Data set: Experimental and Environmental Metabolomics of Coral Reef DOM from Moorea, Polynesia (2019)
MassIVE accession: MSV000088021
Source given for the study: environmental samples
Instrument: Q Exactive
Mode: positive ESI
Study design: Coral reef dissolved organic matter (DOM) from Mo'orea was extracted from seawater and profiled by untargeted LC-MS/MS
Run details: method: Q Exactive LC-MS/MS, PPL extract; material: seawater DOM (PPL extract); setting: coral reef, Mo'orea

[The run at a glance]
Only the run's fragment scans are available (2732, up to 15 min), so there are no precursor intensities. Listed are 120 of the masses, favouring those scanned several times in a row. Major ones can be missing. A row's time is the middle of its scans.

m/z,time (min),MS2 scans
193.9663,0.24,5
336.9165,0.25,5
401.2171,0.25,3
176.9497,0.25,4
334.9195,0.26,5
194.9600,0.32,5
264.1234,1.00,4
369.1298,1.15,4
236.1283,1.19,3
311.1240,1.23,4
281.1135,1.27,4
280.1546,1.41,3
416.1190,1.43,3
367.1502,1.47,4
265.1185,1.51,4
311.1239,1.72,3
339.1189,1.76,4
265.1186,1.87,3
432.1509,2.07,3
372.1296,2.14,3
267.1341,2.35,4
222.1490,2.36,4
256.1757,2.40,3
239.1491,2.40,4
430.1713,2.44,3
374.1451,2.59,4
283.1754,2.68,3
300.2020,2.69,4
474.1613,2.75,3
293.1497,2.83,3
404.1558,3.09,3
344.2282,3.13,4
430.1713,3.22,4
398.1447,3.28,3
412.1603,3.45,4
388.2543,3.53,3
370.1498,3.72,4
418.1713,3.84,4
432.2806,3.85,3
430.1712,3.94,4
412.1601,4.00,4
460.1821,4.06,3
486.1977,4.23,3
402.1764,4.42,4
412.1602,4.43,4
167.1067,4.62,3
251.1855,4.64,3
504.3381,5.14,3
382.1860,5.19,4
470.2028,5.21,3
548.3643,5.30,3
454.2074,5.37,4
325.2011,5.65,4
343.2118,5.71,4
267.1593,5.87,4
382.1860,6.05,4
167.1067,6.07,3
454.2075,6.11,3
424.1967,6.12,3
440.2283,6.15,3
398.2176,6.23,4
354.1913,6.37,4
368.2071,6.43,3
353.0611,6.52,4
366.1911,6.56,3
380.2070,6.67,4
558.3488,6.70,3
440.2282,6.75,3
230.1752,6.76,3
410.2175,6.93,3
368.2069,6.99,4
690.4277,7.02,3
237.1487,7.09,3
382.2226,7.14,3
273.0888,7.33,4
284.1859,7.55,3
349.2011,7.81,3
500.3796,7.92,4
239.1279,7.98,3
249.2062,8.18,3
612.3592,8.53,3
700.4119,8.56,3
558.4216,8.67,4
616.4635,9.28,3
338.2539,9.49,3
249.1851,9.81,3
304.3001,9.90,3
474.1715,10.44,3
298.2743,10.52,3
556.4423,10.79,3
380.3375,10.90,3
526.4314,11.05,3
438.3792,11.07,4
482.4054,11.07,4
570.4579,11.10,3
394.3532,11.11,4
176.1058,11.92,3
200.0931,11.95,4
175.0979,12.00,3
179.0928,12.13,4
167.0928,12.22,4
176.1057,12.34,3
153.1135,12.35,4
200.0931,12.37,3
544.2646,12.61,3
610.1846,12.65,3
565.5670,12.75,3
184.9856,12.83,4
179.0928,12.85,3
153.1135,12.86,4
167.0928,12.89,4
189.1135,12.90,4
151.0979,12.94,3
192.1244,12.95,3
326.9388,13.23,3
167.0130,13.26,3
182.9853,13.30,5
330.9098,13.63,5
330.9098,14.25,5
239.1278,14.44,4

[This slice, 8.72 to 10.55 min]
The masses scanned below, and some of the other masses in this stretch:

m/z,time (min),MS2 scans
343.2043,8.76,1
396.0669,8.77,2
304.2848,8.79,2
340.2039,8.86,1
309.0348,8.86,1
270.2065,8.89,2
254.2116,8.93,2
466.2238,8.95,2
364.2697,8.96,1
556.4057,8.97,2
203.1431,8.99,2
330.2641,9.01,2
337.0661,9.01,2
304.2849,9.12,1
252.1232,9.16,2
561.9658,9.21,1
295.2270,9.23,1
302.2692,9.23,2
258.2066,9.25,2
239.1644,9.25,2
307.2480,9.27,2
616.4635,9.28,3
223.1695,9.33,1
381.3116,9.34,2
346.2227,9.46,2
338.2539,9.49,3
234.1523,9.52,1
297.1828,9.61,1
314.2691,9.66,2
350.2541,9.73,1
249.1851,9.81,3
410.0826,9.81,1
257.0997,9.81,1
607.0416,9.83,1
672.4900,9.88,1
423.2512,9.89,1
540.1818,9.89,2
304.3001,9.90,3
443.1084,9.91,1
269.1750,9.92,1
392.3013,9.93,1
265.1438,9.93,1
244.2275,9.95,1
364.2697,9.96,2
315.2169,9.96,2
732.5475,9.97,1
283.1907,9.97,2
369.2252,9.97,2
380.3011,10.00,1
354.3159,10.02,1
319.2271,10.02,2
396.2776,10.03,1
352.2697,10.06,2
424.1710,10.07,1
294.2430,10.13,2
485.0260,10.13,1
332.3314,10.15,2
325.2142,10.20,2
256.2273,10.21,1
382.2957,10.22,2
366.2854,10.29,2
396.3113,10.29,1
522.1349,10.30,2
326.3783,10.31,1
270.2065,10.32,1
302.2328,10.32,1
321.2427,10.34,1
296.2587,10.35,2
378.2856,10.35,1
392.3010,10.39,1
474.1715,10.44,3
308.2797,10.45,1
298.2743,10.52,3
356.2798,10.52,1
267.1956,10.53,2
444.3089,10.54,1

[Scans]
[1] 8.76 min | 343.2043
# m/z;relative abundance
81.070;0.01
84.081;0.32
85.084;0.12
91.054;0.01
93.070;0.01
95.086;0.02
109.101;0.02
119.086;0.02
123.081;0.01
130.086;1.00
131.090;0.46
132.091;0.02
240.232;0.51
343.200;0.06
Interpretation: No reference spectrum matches. Formula: undetermined. Fragments with one fitting formula: 130.086 C6H12NO2+, 84.081 C5H10N+.

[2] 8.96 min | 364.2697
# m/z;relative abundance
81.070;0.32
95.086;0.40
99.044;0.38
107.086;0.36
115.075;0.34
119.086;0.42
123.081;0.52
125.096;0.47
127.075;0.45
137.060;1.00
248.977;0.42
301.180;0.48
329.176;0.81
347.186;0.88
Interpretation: Best ion formula, uncertain: C18H38NO6+. Another ion of the same compound would help confirm this. Confidence 0.64.
Peak assignments:
  81.070 C6H9+
  95.086 C7H11+
  99.044 C5H7O2+
  107.086 C8H11+
  115.075 C6H11O2+
  119.086 C9H11+
  123.081 C8H11O+
  125.096 C8H13O+
  127.075 C7H11O2+
  137.060 C8H9O2+

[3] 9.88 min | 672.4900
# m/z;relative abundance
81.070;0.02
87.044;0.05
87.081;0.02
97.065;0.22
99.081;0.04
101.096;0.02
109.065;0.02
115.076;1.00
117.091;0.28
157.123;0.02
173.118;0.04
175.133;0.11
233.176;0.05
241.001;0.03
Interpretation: Ion C33H70NO12+, likely [M+NH4]+ of C33H66O12; structure open. Confidence 0.84.
Candidates for C33H66O12 [M+NH4]+, with the chance of each:
  0.13 CC(O)COC(C)COC(C)COC(C)COC(C)COC(C)COC(C)COC(C)COC(C)COC(C)COCC1CO1 (in silico)
  0.87 none of these
Peak assignments:
  87.044 C4H7O2+
  97.065 C6H9O+
  99.081 C6H11O+
  115.076 C6H11O2+
  117.091 C6H13O2+
  173.118 C9H17O3+
  175.133 C9H19O3+
  233.176 C12H25O4+

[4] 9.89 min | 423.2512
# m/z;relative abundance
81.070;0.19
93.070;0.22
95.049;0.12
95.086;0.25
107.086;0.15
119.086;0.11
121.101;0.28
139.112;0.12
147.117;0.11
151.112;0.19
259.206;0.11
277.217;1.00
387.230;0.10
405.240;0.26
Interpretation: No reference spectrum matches. Formula candidates: C20H40O7P+ 0.75; C25H36NaO4+ 0.18. The first would be C20H39O7P as [M+H]+. Assuming C20H40O7P+: peaks explained: 405.240 C20H38O6P+, 387.230 C20H36O5P+, 277.217 C18H29O2+, 259.206 C18H27O+, 151.112 C10H15O+, 147.117 C11H15+, 139.112 C9H15O+, 121.101 C9H13+, 119.086 C9H11+, 107.086 C8H11+, 95.086 C7H11+, 95.049 C6H7O+, 93.070 C7H9+, 81.070 C6H9+. Mass differences fit H2O to 405.240, 2 H2O to 387.230.

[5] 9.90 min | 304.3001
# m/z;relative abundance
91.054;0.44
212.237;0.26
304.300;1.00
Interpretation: Benzododecinium, CCCCCCCCCCCC[N+](C)(C)Cc1ccccc1 or a close isomer (C21H38N, [M]+). Confidence 0.97.
Peak assignments:
  91.054 C7H7+
  212.237 C14H30N+ (loss of C7H8)
  304.300 precursor

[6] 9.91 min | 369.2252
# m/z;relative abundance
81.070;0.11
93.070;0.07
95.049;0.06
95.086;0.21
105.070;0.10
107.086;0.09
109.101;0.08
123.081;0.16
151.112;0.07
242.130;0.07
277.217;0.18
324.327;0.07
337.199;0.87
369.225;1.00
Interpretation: Ion C18H34NaO6+, likely [M+Na]+ of C18H34O6; structure open. This scan alone may not settle the call. Confidence 0.81.
Peak assignments:
  81.070 C6H9+
  93.070 C7H9+
  95.049 C6H7O+
  95.086 C7H11+
  105.070 C8H9+
  107.086 C8H11+
  109.101 C8H13+
  123.081 C8H11O+
  151.112 C10H15O+
  277.217 C18H29O2+
  337.199 C17H30NaO5+ (loss of CH4O)
  369.225 precursor

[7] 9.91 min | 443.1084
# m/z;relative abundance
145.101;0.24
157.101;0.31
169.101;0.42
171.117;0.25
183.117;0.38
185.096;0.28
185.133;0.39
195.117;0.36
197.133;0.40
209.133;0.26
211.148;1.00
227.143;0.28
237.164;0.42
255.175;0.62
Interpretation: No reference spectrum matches. Formula candidates: C21H24BrN4O2+ 0.34; C24H24ClO4S+ 0.09. Fragments with one fitting formula: 171.117 C13H15+, 169.101 C13H13+, 157.101 C12H13+, 145.101 C11H13+.

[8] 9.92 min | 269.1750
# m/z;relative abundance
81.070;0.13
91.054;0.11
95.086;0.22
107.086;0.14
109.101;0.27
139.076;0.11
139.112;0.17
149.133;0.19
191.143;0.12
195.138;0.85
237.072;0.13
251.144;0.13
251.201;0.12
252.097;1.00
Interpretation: Ion C15H25O4+, likely [M+H]+ of C15H24O4; structure open. Confidence 0.77.
Peak assignments:
  81.070 C6H9+
  91.054 C7H7+
  95.086 C7H11+
  107.086 C8H11+
  109.101 C8H13+
  139.076 C8H11O2+
  139.112 C9H15O+
  149.133 C11H17+
  191.143 C13H19O+ (loss of C2H6O3)
  195.138 C12H19O2+ (loss of C3H6O2)

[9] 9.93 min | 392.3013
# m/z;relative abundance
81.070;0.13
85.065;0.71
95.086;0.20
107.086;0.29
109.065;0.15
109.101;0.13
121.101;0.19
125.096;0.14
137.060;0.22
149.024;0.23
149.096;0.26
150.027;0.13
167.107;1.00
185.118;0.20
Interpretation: Ion C20H42NO6+, likely [M+NH4]+ of C20H38O6; structure open. Confidence 0.86.
Peak assignments:
  81.070 C6H9+
  85.065 C5H9O+
  95.086 C7H11+
  107.086 C8H11+
  109.065 C7H9O+
  109.101 C8H13+
  121.101 C9H13+
  125.096 C8H13O+
  137.060 C8H9O2+
  149.096 C10H13O+
  167.107 C10H15O2+
  185.118 C10H17O3+

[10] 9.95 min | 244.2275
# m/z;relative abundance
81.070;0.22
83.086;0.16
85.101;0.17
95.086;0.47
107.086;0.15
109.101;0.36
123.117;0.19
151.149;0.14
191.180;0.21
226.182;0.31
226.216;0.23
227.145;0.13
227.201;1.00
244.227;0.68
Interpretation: [M+H]+ of C14H29NO2; a weak lead is N-lauroylethanolamine, CCCCCCCCCCCC(=O)NCCO or something close to it. Confidence 0.70. Class: Organonitrogen compounds.
Peak assignments:
  81.070 C6H9+
  83.086 C6H11+
  85.101 C6H13+
  95.086 C7H11+
  107.086 C8H11+
  109.101 C8H13+
  123.117 C9H15+
  151.149 C11H19+
  191.180 C14H23+ (loss of 2 H2O + NH3)
  226.216 C14H28NO+ (loss of H2O)
  227.201 C14H27O2+ (loss of NH3)
  244.227 precursor

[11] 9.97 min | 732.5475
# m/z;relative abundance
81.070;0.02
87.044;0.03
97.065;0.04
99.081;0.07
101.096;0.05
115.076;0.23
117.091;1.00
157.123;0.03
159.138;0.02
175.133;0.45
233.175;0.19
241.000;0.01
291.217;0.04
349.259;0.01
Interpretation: [M+NH4]+ of C36H74O13, probably PPG (12), CC(O)COC(C)COC(C)COC(C)COC(C)COC(C)COC(C)COC(C)COC(C)COC(C)COC(C)COC(C)CO. Confidence 0.89. Class: Organooxygen compounds.
Candidates for C36H74O13 [M+NH4]+, with the chance of each:
  0.89 PPG (12), CC(O)COC(C)COC(C)COC(C)COC(C)COC(C)COC(C)COC(C)COC(C)COC(C)COC(C)COC(C)CO
  0.11 none of these
Peak assignments:
  99.081 C6H11O+
  101.096 C6H13O+
  115.076 C6H11O2+
  117.091 C6H13O2+
  175.133 C9H19O3+
  233.175 C12H25O4+

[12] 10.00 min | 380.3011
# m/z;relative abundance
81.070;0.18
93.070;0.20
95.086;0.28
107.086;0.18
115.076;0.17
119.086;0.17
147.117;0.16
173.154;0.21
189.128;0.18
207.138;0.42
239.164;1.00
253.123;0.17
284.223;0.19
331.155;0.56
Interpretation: Ion C19H42NO6+, likely [M+NH4]+ of C19H38O6; structure open. This scan alone may not settle the call. Confidence 0.88.
Peak assignments:
  81.070 C6H9+
  93.070 C7H9+
  95.086 C7H11+
  107.086 C8H11+
  115.076 C6H11O2+
  119.086 C9H11+
  147.117 C11H15+
  173.154 C10H21O2+
  189.128 C13H17O+
  207.138 C13H19O2+
  284.223 C16H30NO3+

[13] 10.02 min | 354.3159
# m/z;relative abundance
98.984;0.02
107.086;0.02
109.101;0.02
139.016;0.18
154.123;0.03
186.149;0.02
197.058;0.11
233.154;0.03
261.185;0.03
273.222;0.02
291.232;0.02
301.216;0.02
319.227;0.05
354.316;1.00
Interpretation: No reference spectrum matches. Formula: undetermined. Fragments with one fitting formula: 154.123 C9H16NO+, 109.101 C8H13+, 107.086 C8H11+.

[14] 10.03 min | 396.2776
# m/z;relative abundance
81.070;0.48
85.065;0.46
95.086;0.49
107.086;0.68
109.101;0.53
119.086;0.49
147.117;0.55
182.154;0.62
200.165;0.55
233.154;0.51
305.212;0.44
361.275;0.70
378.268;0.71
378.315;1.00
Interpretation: Best ion formula, uncertain: C19H42NO5S+. This scan alone may not settle the call. Confidence 0.74.
Peak assignments:
  81.070 C6H9+
  85.065 C5H9O+
  95.086 C7H11+
  107.086 C8H11+
  109.101 C8H13+
  119.086 C9H11+
  147.117 C11H15+
  182.154 C11H20NO+
  200.165 C11H22NO2+
  378.268 C19H40NO4S+ (loss of H2O)

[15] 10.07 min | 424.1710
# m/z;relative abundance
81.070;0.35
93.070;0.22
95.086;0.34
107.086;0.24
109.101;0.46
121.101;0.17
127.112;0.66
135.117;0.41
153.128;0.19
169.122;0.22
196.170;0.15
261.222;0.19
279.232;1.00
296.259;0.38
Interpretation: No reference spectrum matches. Formula: undetermined. Fragments with one fitting formula: 169.122 C10H17O2+, 153.128 C10H17O+, 135.117 C10H15+, 127.112 C8H15O+, 121.101 C9H13+, 109.101 C8H13+, 107.086 C8H11+, 95.086 C7H11+, 93.070 C7H9+, 81.070 C6H9+.

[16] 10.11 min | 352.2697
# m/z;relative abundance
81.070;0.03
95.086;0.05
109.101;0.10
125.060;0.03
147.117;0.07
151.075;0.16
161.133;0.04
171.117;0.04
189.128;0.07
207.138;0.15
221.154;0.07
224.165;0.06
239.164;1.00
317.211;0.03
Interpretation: Best ion formula, uncertain: C17H38NO6+. Another ion of the same compound would help confirm this. Confidence 0.77.
Peak assignments:
  95.086 C7H11+
  109.101 C8H13+
  147.117 C11H15+
  151.075 C9H11O2+
  189.128 C13H17O+
  221.154 C14H21O2+
  239.164 C14H23O3+

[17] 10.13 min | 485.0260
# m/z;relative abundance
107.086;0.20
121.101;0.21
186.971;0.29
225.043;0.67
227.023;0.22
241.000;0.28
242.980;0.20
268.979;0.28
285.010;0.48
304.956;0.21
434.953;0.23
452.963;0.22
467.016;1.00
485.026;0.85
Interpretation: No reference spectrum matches. Formula: undetermined. Mass differences fit H2O to 467.016. Fragments with one fitting formula: 121.101 C9H13+, 107.086 C8H11+.

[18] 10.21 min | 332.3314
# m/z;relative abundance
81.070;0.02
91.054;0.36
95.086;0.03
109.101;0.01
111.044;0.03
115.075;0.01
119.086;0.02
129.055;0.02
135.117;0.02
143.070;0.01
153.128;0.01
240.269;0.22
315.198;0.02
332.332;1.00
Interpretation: Benzyl-dimethyl-tetradecylammonium, CCCCCCCCCCCCCC[N+](C)(C)Cc1ccccc1 or a close isomer (C23H42N, [M]+). Confidence 0.91. Class: Benzene and substituted derivatives.
Peak assignments:
  81.070 C6H9+
  91.054 C7H7+
  95.086 C7H11+
  119.086 C9H11+
  135.117 C10H15+
  240.269 C16H34N+ (loss of C7H8)
  332.332 precursor

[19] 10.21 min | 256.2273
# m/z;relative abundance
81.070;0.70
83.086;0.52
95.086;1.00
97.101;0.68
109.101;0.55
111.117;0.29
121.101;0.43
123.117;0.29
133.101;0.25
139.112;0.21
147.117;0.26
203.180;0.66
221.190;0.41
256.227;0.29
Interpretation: Ion formula C15H30NO2+; adduct and structure open. Confidence 0.99.
Peak assignments:
  81.070 C6H9+
  83.086 C6H11+
  95.086 C7H11+
  97.101 C7H13+
  109.101 C8H13+
  111.117 C8H15+
  121.101 C9H13+
  123.117 C9H15+
  133.101 C10H13+
  139.112 C9H15O+
  203.180 C15H23+ (loss of 2 H2O + NH3)
  221.190 C15H25O+ (loss of H2O + NH3)
  256.227 precursor

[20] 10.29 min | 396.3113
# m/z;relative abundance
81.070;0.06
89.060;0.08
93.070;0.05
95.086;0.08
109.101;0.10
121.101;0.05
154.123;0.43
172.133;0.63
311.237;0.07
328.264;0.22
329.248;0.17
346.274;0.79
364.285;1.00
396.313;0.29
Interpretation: Ion formula C23H42NO4+; adduct and structure open. Confidence 0.99.
Peak assignments:
  81.070 C6H9+
  93.070 C7H9+
  95.086 C7H11+
  109.101 C8H13+
  121.101 C9H13+
  154.123 C9H16NO+
  172.133 C9H18NO2+
  311.237 C22H31O+
  328.264 C22H34NO+
  329.248 C22H33O2+
  346.274 C22H36NO2+
  364.285 C22H38NO3+ (loss of CH4O)
  396.313 precursor

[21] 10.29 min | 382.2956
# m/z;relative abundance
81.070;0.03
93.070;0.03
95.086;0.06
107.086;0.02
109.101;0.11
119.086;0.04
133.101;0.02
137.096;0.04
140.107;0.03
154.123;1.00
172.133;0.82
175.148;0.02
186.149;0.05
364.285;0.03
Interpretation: Ion formula C22H40NO4+; adduct and structure open. Confidence 0.99.
Peak assignments:
  95.086 C7H11+
  109.101 C8H13+
  154.123 C9H16NO+
  172.133 C9H18NO2+
  186.149 C10H20NO2+

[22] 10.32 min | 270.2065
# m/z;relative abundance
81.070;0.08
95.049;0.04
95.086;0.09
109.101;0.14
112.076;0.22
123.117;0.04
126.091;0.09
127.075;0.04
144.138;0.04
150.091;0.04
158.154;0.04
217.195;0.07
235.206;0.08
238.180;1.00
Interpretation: Ion formula C15H28NO3+; adduct and structure open. Confidence 1.00.
Peak assignments:
  81.070 C6H9+
  95.049 C6H7O+
  95.086 C7H11+
  109.101 C8H13+
  112.076 C6H10NO+
  123.117 C9H15+
  126.091 C7H12NO+
  144.138 C8H18NO+
  158.154 C9H20NO+
  238.180 C14H24NO2+ (loss of CH4O)

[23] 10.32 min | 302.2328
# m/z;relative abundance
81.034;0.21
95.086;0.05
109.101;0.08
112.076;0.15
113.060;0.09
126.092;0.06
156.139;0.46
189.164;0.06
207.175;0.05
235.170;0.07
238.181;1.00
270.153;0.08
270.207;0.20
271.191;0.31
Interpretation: Best ion formula, uncertain: C16H32NO4+. Confidence 0.50.
Peak assignments:
  81.034 C5H5O+
  95.086 C7H11+
  109.101 C8H13+
  112.076 C6H10NO+
  113.060 C6H9O2+
  126.092 C7H12NO+
  156.139 C9H18NO+
  189.164 C14H21+
  207.175 C14H23O+
  235.170 C15H23O2+
  238.181 C14H24NO2+
  270.207 C15H28NO3+ (loss of CH4O)
  271.191 C15H27O4+ (loss of CH5N)

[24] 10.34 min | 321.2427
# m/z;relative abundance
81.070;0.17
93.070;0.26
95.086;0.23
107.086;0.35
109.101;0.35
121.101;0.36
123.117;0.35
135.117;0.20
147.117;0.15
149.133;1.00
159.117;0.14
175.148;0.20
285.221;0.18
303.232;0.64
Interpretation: Ion C20H33O3+, likely [M+H]+ of C20H32O3; structure open. Confidence 0.84. Class: Prenol lipids.
Peak assignments:
  81.070 C6H9+
  93.070 C7H9+
  95.086 C7H11+
  107.086 C8H11+
  109.101 C8H13+
  121.101 C9H13+
  123.117 C9H15+
  135.117 C10H15+
  147.117 C11H15+
  149.133 C11H17+
  159.117 C12H15+
  175.148 C13H19+
  285.221 C20H29O+ (loss of 2 H2O)
  303.232 C20H31O2+ (loss of H2O)

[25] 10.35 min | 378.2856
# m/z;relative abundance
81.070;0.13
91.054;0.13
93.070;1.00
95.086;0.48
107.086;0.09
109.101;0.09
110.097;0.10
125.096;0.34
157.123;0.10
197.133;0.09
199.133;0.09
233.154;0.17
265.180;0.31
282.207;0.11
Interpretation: Ion formula C19H40NO6+; adduct and structure open. Confidence 0.97.
Peak assignments:
  81.070 C6H9+
  91.054 C7H7+
  93.070 C7H9+
  95.086 C7H11+
  107.086 C8H11+
  109.101 C8H13+
  125.096 C8H13O+
  157.123 C9H17O2+
  197.133 C15H17+
  199.133 C11H19O3+
  265.180 C16H25O3+
  282.207 C16H28NO3+

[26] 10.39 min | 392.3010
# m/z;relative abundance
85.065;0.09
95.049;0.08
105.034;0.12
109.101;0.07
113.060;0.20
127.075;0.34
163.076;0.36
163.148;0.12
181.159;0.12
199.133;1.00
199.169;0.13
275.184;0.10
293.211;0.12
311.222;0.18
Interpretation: Ion C20H42NO6+, likely [M+NH4]+ of C20H38O6; structure open. Confidence 0.96.
Peak assignments:
  85.065 C5H9O+
  95.049 C6H7O+
  105.034 C7H5O+
  109.101 C8H13+
  113.060 C6H9O2+
  127.075 C7H11O2+
  163.076 C10H11O2+
  163.148 C12H19+
  181.159 C12H21O+
  199.133 C11H19O3+
  199.169 C12H23O2+
  293.211 C18H29O3+
  311.222 C18H31O4+

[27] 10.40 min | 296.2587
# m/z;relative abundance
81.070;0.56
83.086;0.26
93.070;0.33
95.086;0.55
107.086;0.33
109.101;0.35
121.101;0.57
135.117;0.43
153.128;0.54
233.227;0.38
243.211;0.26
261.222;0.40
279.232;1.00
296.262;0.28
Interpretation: Ion formula C18H34NO2+; adduct and structure open. Confidence 1.00.
Peak assignments:
  81.070 C6H9+
  83.086 C6H11+
  93.070 C7H9+
  95.086 C7H11+
  107.086 C8H11+
  109.101 C8H13+
  121.101 C9H13+
  135.117 C10H15+
  153.128 C10H17O+
  233.227 C17H29+ (loss of CH5NO2)
  243.211 C18H27+ (loss of 2 H2O + NH3)
  261.222 C18H29O+ (loss of H2O + NH3)
  279.232 C18H31O2+ (loss of NH3)
  296.262 precursor

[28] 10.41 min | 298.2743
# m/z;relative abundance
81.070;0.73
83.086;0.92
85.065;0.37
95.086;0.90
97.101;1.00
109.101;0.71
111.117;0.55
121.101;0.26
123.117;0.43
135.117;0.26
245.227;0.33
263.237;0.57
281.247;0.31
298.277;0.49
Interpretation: Ion formula C18H36NO2+; adduct and structure open. Confidence 1.00. Class: Fatty Acyls.
Peak assignments:
  81.070 C6H9+
  83.086 C6H11+
  85.065 C5H9O+
  95.086 C7H11+
  97.101 C7H13+
  109.101 C8H13+
  111.117 C8H15+
  121.101 C9H13+
  123.117 C9H15+
  135.117 C10H15+
  245.227 C18H29+ (loss of 2 H2O + NH3)
  263.237 C18H31O+ (loss of H2O + NH3)
  281.247 C18H33O2+ (loss of NH3)
  298.277 precursor

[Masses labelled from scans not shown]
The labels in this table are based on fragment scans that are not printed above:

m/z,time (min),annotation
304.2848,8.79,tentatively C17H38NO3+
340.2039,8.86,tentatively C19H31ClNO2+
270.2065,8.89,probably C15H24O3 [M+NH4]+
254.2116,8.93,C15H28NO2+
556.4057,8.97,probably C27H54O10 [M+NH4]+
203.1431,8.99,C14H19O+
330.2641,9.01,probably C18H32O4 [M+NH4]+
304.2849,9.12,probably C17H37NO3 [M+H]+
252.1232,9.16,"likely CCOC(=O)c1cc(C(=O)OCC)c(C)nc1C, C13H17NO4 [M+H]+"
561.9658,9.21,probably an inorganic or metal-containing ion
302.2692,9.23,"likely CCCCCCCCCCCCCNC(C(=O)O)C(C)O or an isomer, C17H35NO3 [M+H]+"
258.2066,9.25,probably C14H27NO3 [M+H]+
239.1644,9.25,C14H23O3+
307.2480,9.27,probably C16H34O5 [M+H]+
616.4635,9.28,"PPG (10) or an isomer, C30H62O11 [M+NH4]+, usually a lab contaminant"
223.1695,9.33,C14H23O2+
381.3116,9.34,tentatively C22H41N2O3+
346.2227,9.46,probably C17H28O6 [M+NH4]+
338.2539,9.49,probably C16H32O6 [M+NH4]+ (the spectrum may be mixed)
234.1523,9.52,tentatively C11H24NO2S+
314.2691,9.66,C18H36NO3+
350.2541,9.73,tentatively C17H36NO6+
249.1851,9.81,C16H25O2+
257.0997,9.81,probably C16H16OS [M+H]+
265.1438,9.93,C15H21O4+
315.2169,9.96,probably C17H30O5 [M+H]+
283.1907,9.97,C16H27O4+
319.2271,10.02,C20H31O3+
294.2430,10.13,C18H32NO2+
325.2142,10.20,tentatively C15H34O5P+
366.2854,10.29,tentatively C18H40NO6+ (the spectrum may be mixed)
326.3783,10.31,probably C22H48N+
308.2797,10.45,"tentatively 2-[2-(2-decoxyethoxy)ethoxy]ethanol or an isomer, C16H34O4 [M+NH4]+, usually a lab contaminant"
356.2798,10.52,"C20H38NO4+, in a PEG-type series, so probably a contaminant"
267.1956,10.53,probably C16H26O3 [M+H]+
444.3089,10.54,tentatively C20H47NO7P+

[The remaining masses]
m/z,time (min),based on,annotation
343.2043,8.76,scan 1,no label
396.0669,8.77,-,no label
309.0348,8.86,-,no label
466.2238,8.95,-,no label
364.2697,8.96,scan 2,tentatively C18H38NO6+
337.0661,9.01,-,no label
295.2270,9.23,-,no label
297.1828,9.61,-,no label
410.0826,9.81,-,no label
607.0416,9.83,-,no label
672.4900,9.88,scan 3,probably C33H66O12 [M+NH4]+
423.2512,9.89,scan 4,no label
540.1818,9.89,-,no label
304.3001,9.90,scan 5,"Benzododecinium or an isomer, C21H38N [M]+, usually a lab contaminant"
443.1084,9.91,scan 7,no label
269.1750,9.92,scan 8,probably C15H24O4 [M+H]+
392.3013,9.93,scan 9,probably C20H38O6 [M+NH4]+
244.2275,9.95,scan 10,"tentatively N-lauroylethanolamine or an isomer, C14H29NO2 [M+H]+"
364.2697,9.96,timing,probably [M+NH4]+ of the molecule that gives 369.2252 (C18H34O6)
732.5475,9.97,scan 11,"likely PPG (12), C36H74O13 [M+NH4]+, usually a lab contaminant"
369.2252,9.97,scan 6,probably C18H34O6 [M+Na]+
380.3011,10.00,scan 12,probably C19H38O6 [M+NH4]+
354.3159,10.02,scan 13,no label
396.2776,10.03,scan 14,tentatively C19H42NO5S+
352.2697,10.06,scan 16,tentatively C17H38NO6+
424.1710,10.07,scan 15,no label
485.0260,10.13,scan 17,no label
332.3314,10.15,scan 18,"Benzyl-dimethyl-tetradecylammonium or an isomer, C23H42N [M]+, usually a lab contaminant"
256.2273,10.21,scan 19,C15H30NO2+
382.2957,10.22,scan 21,C22H40NO4+
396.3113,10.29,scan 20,C23H42NO4+
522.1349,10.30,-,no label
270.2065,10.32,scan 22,C15H28NO3+
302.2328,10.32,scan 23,tentatively C16H32NO4+
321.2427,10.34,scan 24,probably C20H32O3 [M+H]+
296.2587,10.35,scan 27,C18H34NO2+
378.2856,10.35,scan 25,C19H40NO6+
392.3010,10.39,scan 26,probably C20H38O6 [M+NH4]+
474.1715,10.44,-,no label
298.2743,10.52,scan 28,C18H36NO2+

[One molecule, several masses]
- At 9.97 min, 2 masses probably come from one molecule, C18H34O6: 369.2252 [M+Na]+ and 364.2697 [M+NH4]+.